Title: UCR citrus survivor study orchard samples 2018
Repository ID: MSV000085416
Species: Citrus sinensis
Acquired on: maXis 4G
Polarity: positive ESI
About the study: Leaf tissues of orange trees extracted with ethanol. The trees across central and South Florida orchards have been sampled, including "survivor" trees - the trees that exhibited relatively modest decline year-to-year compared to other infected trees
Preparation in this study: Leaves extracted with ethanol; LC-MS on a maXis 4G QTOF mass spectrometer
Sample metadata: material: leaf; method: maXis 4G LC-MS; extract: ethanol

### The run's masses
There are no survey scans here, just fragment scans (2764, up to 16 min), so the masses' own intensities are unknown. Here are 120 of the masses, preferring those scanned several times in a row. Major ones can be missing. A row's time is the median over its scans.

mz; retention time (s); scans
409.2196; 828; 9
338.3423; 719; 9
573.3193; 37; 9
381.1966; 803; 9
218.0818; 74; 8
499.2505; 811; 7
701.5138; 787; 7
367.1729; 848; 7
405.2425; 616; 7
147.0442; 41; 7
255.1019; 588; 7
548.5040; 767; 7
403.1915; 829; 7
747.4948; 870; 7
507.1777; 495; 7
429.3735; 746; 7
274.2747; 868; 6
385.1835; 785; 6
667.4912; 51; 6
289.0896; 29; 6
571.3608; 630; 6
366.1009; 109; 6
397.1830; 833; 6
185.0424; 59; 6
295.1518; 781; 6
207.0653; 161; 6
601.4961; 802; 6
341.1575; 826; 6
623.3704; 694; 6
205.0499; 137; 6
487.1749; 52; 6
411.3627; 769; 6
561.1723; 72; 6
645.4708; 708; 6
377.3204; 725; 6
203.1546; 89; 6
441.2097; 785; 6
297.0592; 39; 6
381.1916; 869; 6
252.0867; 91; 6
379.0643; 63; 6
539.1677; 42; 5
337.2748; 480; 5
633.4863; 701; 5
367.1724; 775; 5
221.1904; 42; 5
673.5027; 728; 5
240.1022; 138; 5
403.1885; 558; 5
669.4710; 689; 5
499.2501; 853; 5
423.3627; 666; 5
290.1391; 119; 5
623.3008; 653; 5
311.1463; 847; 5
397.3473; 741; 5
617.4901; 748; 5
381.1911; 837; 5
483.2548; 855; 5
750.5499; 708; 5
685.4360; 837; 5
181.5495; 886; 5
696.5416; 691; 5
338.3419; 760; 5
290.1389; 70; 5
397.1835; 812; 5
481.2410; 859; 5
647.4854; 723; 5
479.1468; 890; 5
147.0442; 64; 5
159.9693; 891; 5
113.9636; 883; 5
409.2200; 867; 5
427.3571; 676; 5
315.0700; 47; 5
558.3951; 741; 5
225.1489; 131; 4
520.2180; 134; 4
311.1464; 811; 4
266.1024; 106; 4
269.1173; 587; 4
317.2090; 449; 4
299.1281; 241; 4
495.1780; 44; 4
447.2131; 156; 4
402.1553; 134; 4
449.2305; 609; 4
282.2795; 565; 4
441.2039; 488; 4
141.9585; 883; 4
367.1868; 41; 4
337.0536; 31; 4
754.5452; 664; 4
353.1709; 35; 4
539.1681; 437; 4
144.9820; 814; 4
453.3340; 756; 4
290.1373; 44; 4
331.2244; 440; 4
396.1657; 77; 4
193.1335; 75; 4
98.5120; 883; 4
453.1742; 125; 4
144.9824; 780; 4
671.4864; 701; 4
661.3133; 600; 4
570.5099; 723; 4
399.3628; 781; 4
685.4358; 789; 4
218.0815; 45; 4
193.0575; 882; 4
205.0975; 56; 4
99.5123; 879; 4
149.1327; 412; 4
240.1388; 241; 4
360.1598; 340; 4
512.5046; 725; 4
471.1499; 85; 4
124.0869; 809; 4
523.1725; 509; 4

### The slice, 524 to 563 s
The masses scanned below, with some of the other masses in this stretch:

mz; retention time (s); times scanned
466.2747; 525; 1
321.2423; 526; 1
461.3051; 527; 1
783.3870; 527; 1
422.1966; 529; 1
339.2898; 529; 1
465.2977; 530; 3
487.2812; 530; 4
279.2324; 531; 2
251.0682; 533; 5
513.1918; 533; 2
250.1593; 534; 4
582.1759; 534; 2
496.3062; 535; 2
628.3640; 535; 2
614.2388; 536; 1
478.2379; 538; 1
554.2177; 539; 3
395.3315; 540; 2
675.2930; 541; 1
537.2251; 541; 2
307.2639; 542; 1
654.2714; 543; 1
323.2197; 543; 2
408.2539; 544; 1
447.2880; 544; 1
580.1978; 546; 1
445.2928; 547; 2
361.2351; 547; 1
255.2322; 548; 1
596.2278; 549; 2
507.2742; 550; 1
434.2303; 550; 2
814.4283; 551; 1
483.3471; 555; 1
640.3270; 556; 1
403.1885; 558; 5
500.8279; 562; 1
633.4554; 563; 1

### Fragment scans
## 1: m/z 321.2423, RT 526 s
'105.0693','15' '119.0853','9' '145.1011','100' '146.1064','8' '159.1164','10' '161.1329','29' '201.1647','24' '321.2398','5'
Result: Ion C20H33O3+, likely [M+H]+ of C20H32O3; structure open. A better scan would help confirm this. (p = 0.83).
Assigned peaks:
m/z 105.0693 C8H9+
m/z 119.0853 C9H11+
m/z 145.1011 C11H13+ (loss of C9H20O3)
m/z 159.1164 C12H15+ (loss of C8H18O3)
m/z 161.1329 C12H17+ (loss of C8H16O3)
m/z 321.2398 C20H33O3+ precursor

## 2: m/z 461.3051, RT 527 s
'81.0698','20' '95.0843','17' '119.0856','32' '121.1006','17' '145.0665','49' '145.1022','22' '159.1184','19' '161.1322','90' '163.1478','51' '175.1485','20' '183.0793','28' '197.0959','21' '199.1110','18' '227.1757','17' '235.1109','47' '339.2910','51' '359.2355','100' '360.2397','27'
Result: By mass alone: 163.1478 C12H19+, 161.1322 C12H17+, 121.1006 C9H13+, 119.0856 C9H11+, 81.0698 C6H9+. No confident formula. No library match.

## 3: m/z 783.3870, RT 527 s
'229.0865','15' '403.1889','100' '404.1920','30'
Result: Ion formula probably C48H56NaO8+. (p = 0.73).
Assigned peaks:
m/z 229.0865 C14H13O3+

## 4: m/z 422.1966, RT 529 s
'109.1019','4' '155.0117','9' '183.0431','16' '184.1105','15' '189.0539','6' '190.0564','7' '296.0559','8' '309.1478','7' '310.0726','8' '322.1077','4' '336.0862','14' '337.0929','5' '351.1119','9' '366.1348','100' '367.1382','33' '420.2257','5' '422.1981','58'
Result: Ion C25H28NO5+, likely [M+H]+ of C25H27NO5; structure open. (p = 0.77).
Assigned peaks:
m/z 109.1019 C8H13+
m/z 183.0431 C12H7O2+
m/z 189.0539 C11H9O3+
m/z 296.0559 C16H10NO5+ (loss of C9H18)
m/z 309.1478 C20H21O3+ (loss of C5H7NO2)
m/z 322.1077 C19H16NO4+ (loss of C6H12O)
m/z 336.0862 C19H14NO5+ (loss of C6H14)
m/z 366.1348 C21H20NO5+ (loss of C4H8)
m/z 422.1981 C25H28NO5+ precursor

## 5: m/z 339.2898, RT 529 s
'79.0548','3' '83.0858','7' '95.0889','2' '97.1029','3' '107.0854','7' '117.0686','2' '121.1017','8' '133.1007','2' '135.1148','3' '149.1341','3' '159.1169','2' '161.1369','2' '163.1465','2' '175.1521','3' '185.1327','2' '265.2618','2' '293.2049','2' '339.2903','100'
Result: Composition C21H39O3+; not identified further.

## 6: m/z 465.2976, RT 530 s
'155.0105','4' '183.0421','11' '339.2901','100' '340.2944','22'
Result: Ion C23H46O7P+, likely [M+H]+ of C23H45O7P; structure open. (p = 0.99). Likely class: Glycerophospholipids.
Candidates for C23H45O7P [M+H]+, with the chance of each:
CCCCCCCCC=CCCCCCCCC(=O)OCC(O)COP(=O)(O)OCC 48%
CCCCCCCCC=CCCCCCCCC(=O)OCC(O)COP(=O)(OC)OC 19%
none of these 33%
Assigned peaks:
m/z 155.0105 C3H8O5P+
m/z 183.0421 C5H12O5P+
m/z 339.2901 C21H39O3+ (loss of C2H7O4P)

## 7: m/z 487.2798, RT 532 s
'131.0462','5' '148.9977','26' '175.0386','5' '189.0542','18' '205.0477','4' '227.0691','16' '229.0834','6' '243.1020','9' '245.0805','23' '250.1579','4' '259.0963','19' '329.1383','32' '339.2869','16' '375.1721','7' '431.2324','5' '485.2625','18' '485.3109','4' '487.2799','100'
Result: Comes out with scan 6, and together they fit one molecule, C23H45O7P, as [M+H]+ there and [M+Na]+ here. The ion is then C23H45NaO7P+.

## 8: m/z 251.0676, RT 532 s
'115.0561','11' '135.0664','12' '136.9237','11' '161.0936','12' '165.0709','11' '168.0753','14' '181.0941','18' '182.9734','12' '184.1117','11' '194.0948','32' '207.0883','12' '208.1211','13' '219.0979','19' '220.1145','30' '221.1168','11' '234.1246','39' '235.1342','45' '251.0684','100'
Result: Ion formula probably C14H12NaO3+. A better scan would help confirm this. Much of the strong signal is not assigned to this ion.

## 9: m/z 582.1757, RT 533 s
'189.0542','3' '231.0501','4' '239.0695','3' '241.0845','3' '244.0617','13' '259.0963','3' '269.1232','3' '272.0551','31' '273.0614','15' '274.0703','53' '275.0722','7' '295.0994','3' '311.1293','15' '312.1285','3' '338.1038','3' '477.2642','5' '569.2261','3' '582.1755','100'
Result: Ion formula probably C33H28NO9+. (p = 0.85).
Assigned peaks:
m/z 189.0542 C11H9O3+
m/z 231.0501 C9H11O7+
m/z 239.0695 C15H11O3+
m/z 259.0963 C15H15O4+
m/z 272.0551 C14H10NO5+
m/z 274.0703 C14H12NO5+
m/z 311.1293 C22H17NO+•
m/z 582.1755 C33H28NO9+ precursor

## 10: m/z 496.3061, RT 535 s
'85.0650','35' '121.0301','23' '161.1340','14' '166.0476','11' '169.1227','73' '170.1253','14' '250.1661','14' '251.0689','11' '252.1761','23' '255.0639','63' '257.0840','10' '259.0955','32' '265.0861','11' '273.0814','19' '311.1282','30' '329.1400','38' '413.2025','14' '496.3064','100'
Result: By mass alone: 169.1227 C10H17O2+, 85.0650 C5H9O+. No confident formula. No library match.

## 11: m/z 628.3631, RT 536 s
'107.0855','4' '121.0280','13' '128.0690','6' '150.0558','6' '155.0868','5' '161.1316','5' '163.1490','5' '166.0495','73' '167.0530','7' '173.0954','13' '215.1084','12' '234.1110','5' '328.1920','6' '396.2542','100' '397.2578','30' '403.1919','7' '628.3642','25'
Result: Ion formula probably C39H50NO6+. (p = 0.65).
Assigned peaks:
m/z 107.0855 C8H11+
m/z 121.0280 C7H5O2+
m/z 150.0558 C8H8NO2+
m/z 161.1316 C12H17+
m/z 163.1490 C12H19+
m/z 166.0495 C8H8NO3+
m/z 173.0954 C12H13O+
m/z 328.1920 C20H26NO3+
m/z 396.2542 C25H34NO3+
m/z 403.1919 C26H27O4+
m/z 628.3642 C39H50NO6+ precursor

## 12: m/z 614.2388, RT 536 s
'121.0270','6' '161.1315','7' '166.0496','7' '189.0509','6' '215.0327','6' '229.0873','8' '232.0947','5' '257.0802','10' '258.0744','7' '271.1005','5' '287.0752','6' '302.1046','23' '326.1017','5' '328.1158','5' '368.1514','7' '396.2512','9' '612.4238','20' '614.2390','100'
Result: Ion formula probably C35H36NO9+. A better scan would help confirm this.

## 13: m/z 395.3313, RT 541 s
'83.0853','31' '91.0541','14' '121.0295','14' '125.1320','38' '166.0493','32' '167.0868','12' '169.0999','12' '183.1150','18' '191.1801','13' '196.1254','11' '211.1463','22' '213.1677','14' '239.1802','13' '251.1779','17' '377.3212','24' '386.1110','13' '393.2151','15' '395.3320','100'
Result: Ion formula probably C28H43O+.

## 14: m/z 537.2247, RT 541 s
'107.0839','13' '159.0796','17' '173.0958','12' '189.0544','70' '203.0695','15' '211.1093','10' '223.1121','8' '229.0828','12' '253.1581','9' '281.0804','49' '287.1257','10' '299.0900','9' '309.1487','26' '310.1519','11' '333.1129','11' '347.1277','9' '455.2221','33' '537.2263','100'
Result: No confident formula. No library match.

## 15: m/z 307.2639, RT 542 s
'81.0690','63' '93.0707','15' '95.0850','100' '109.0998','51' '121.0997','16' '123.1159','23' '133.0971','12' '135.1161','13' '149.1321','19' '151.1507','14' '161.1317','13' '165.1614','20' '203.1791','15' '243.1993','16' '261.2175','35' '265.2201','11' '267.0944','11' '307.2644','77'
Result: Composition C20H35O2+; not identified further. (p = 0.99).
Assigned peaks:
m/z 81.0690 C6H9+
m/z 93.0707 C7H9+
m/z 95.0850 C7H11+
m/z 123.1159 C9H15+ (loss of C11H20O2)
m/z 135.1161 C10H15+ (loss of C10H20O2)
m/z 149.1321 C11H17+ (loss of C9H18O2)
m/z 161.1317 C12H17+ (loss of C8H18O2)
m/z 203.1791 C15H23+ (loss of C5H12O2)
m/z 307.2644 C20H35O2+ precursor

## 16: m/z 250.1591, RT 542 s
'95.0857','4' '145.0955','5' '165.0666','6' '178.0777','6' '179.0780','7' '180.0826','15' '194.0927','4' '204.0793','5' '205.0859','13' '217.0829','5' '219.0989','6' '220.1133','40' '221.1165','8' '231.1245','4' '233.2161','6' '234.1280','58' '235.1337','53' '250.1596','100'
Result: Ion formula probably C18H20N+. The call may need more than this one scan.

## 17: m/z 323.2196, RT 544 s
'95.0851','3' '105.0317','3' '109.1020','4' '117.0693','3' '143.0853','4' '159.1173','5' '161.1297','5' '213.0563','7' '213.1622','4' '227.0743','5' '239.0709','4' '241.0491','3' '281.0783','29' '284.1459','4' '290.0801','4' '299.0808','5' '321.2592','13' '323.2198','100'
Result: By mass alone: 117.0693 C9H9+, 95.0851 C7H11+. No confident formula. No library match.

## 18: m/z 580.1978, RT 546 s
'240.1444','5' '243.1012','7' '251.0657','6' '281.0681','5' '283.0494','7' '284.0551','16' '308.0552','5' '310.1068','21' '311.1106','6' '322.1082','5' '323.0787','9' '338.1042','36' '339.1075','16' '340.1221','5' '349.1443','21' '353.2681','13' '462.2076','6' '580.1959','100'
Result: Ion C34H30NO8+, likely [M+H]+ of C34H29NO8; structure open. A better scan would help confirm this. (p = 0.75).
Assigned peaks:
m/z 243.1012 C15H15O3+
m/z 281.0681 C16H11NO4+•
m/z 284.0551 C15H10NO5+
m/z 308.0552 C17H10NO5+
m/z 310.1068 C18H16NO4+
m/z 322.1082 C19H16NO4+
m/z 323.0787 C18H13NO5+•
m/z 349.1443 C22H21O4+
m/z 462.2076 C31H28NO3+ (loss of C3H2O5)
m/z 580.1959 C34H30NO8+ precursor

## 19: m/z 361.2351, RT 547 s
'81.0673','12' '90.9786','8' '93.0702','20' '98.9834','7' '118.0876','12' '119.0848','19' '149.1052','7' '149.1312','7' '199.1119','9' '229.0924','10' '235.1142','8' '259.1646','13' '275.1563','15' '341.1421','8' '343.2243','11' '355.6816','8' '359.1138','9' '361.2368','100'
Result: Ion C20H34NaO4+, likely [M+Na]+ of C20H34O4; structure open.

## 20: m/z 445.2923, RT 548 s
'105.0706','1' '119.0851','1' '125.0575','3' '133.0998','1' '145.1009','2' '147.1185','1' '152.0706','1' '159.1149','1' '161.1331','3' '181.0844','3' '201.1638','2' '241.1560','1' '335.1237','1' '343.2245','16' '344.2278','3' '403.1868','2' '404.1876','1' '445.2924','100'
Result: Ion C25H42NaO5+, likely [M+Na]+ of C25H42O5; structure open. (p = 0.95). Likely class: Prenol lipids.
Assigned peaks:
m/z 105.0706 C8H9+
m/z 119.0851 C9H11+
m/z 125.0575 C5H10NaO2+
m/z 145.1009 C11H13+
m/z 161.1331 C12H17+
m/z 181.0844 C8H14NaO3+
m/z 201.1638 C15H21+
m/z 241.1560 C15H22NaO+
m/z 343.2245 C20H32NaO3+ (loss of C5H10O2)
m/z 445.2924 C25H42NaO5+ precursor

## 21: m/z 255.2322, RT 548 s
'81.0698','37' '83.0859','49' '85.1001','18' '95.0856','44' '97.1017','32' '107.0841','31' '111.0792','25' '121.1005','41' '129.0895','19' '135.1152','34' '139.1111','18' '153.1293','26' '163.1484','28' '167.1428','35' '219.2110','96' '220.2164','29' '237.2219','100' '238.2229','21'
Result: Composition C16H31O2+; not identified further. (p = 1.00).
Assigned peaks:
m/z 81.0698 C6H9+ (loss of C10H22O2)
m/z 83.0859 C6H11+ (loss of C10H20O2)
m/z 85.1001 C6H13+ (loss of C10H18O2)
m/z 95.0856 C7H11+ (loss of C9H20O2)
m/z 97.1017 C7H13+ (loss of C9H18O2)
m/z 121.1005 C9H13+
m/z 139.1111 C9H15O+ (loss of C7H16O)
m/z 167.1428 C11H19O+ (loss of C5H12O)
m/z 219.2110 C16H27+ (loss of 2 H2O)
m/z 237.2219 C16H29O+ (loss of H2O)

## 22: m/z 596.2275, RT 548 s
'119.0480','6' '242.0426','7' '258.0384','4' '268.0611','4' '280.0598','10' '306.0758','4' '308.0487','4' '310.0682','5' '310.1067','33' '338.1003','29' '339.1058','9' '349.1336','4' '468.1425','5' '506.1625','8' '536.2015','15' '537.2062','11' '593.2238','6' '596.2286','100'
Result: Ion formula probably C35H34NO8+. Another ion of the same compound would help confirm this. (p = 0.56).
Assigned peaks:
m/z 242.0426 C10H10O7+•
m/z 258.0384 C13H8NO5+
m/z 268.0611 C15H10NO4+
m/z 280.0598 C16H10NO4+
m/z 306.0758 C18H12NO4+
m/z 310.0682 C14H14O8+•
m/z 310.1067 C18H16NO4+
m/z 338.1003 C16H18O8+•
m/z 468.1425 C28H22NO6+ (loss of C7H12O2)
m/z 596.2286 C35H34NO8+ precursor

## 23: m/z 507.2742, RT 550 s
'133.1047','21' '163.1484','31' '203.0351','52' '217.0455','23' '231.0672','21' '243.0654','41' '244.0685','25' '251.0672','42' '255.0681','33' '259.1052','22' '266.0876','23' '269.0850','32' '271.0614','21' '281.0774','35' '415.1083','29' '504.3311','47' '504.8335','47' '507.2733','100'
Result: By mass alone: 163.1484 C12H19+. No confident formula. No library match.

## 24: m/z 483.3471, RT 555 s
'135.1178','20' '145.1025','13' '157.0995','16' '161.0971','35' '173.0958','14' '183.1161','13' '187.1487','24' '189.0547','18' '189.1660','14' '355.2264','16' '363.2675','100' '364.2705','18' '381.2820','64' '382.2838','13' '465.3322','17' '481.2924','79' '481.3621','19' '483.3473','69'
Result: Ion formula probably C31H47O4+. A better scan would help confirm this.

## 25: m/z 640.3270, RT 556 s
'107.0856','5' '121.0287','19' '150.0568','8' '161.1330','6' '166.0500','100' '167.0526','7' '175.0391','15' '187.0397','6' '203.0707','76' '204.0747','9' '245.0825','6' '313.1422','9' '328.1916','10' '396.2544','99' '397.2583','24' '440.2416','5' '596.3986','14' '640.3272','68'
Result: By mass alone: 161.1330 C12H17+. Ranked ion formulas (unconfirmed): C31H50N3O9S+ 0.12. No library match.

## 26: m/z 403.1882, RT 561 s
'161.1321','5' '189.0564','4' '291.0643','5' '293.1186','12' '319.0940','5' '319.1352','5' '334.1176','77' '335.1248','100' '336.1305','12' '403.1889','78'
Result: Ion C24H28NaO4+, likely [M+Na]+ of C24H28O4; structure open. (p = 0.95).
Candidates for C24H28O4 [M+Na]+, with the chance of each:
Ponfolin, C=CC(C)(C)Oc1c2c(c(C(C)(C)C=C)c3oc(=O)ccc13)OC(C)(C)C=C2 26%
Clausarin, C=CC(C)(C)c1cc2c(O)c3c(c(C(C)(C)C=C)c2oc1=O)OC(C)(C)C=C3 4%
none of these 70%
Assigned peaks:
m/z 161.1321 C12H17+
m/z 319.0940 C18H16NaO4+ (loss of C6H12)
m/z 334.1176 C19H19NaO4+•
m/z 335.1248 C19H20NaO4+ (loss of C5H8)
m/z 403.1889 C24H28NaO4+ precursor

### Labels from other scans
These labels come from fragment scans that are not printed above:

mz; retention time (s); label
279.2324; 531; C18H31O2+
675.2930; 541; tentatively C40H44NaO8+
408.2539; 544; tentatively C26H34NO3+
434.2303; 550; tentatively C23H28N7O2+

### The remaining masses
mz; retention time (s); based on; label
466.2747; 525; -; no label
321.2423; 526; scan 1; probably C20H32O3 [M+H]+
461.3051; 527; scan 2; no label
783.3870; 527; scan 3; tentatively C48H56NaO8+
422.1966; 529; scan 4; probably C25H27NO5 [M+H]+
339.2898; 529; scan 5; probably C21H39O3+
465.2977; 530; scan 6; probably C23H45O7P [M+H]+
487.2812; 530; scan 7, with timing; probably [M+Na]+ of the molecule that gives 465.2977 (C23H45O7P)
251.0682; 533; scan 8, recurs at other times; tentatively C14H12NaO3+ (the spectrum may be mixed) (perhaps background, or a peak's tail)
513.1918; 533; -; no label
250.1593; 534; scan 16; tentatively C18H20N+
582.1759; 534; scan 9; tentatively C33H28NO9+
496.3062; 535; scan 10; no label
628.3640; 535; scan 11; tentatively C39H50NO6+
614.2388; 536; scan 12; tentatively C35H36NO9+
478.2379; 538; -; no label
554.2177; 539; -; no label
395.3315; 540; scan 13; tentatively C28H43O+
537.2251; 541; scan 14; no label
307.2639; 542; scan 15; C20H35O2+
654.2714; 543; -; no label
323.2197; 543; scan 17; no label
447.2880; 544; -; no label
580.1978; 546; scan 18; probably C34H29NO8 [M+H]+
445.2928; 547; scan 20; probably C25H42O5 [M+Na]+
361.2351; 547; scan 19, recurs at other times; probably C20H34O4 [M+Na]+ (perhaps background, or a peak's tail)
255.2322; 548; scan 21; C16H31O2+
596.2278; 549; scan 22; tentatively C35H34NO8+
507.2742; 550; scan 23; no label
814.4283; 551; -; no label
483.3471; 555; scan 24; tentatively C31H47O4+
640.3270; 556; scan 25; no label
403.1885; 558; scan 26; probably C24H28O4 [M+Na]+
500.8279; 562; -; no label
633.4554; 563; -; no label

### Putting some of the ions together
- At 530 s, 2 masses probably come from one molecule, C23H45O7P: 465.2977 [M+H]+ and 487.2812 [M+Na]+.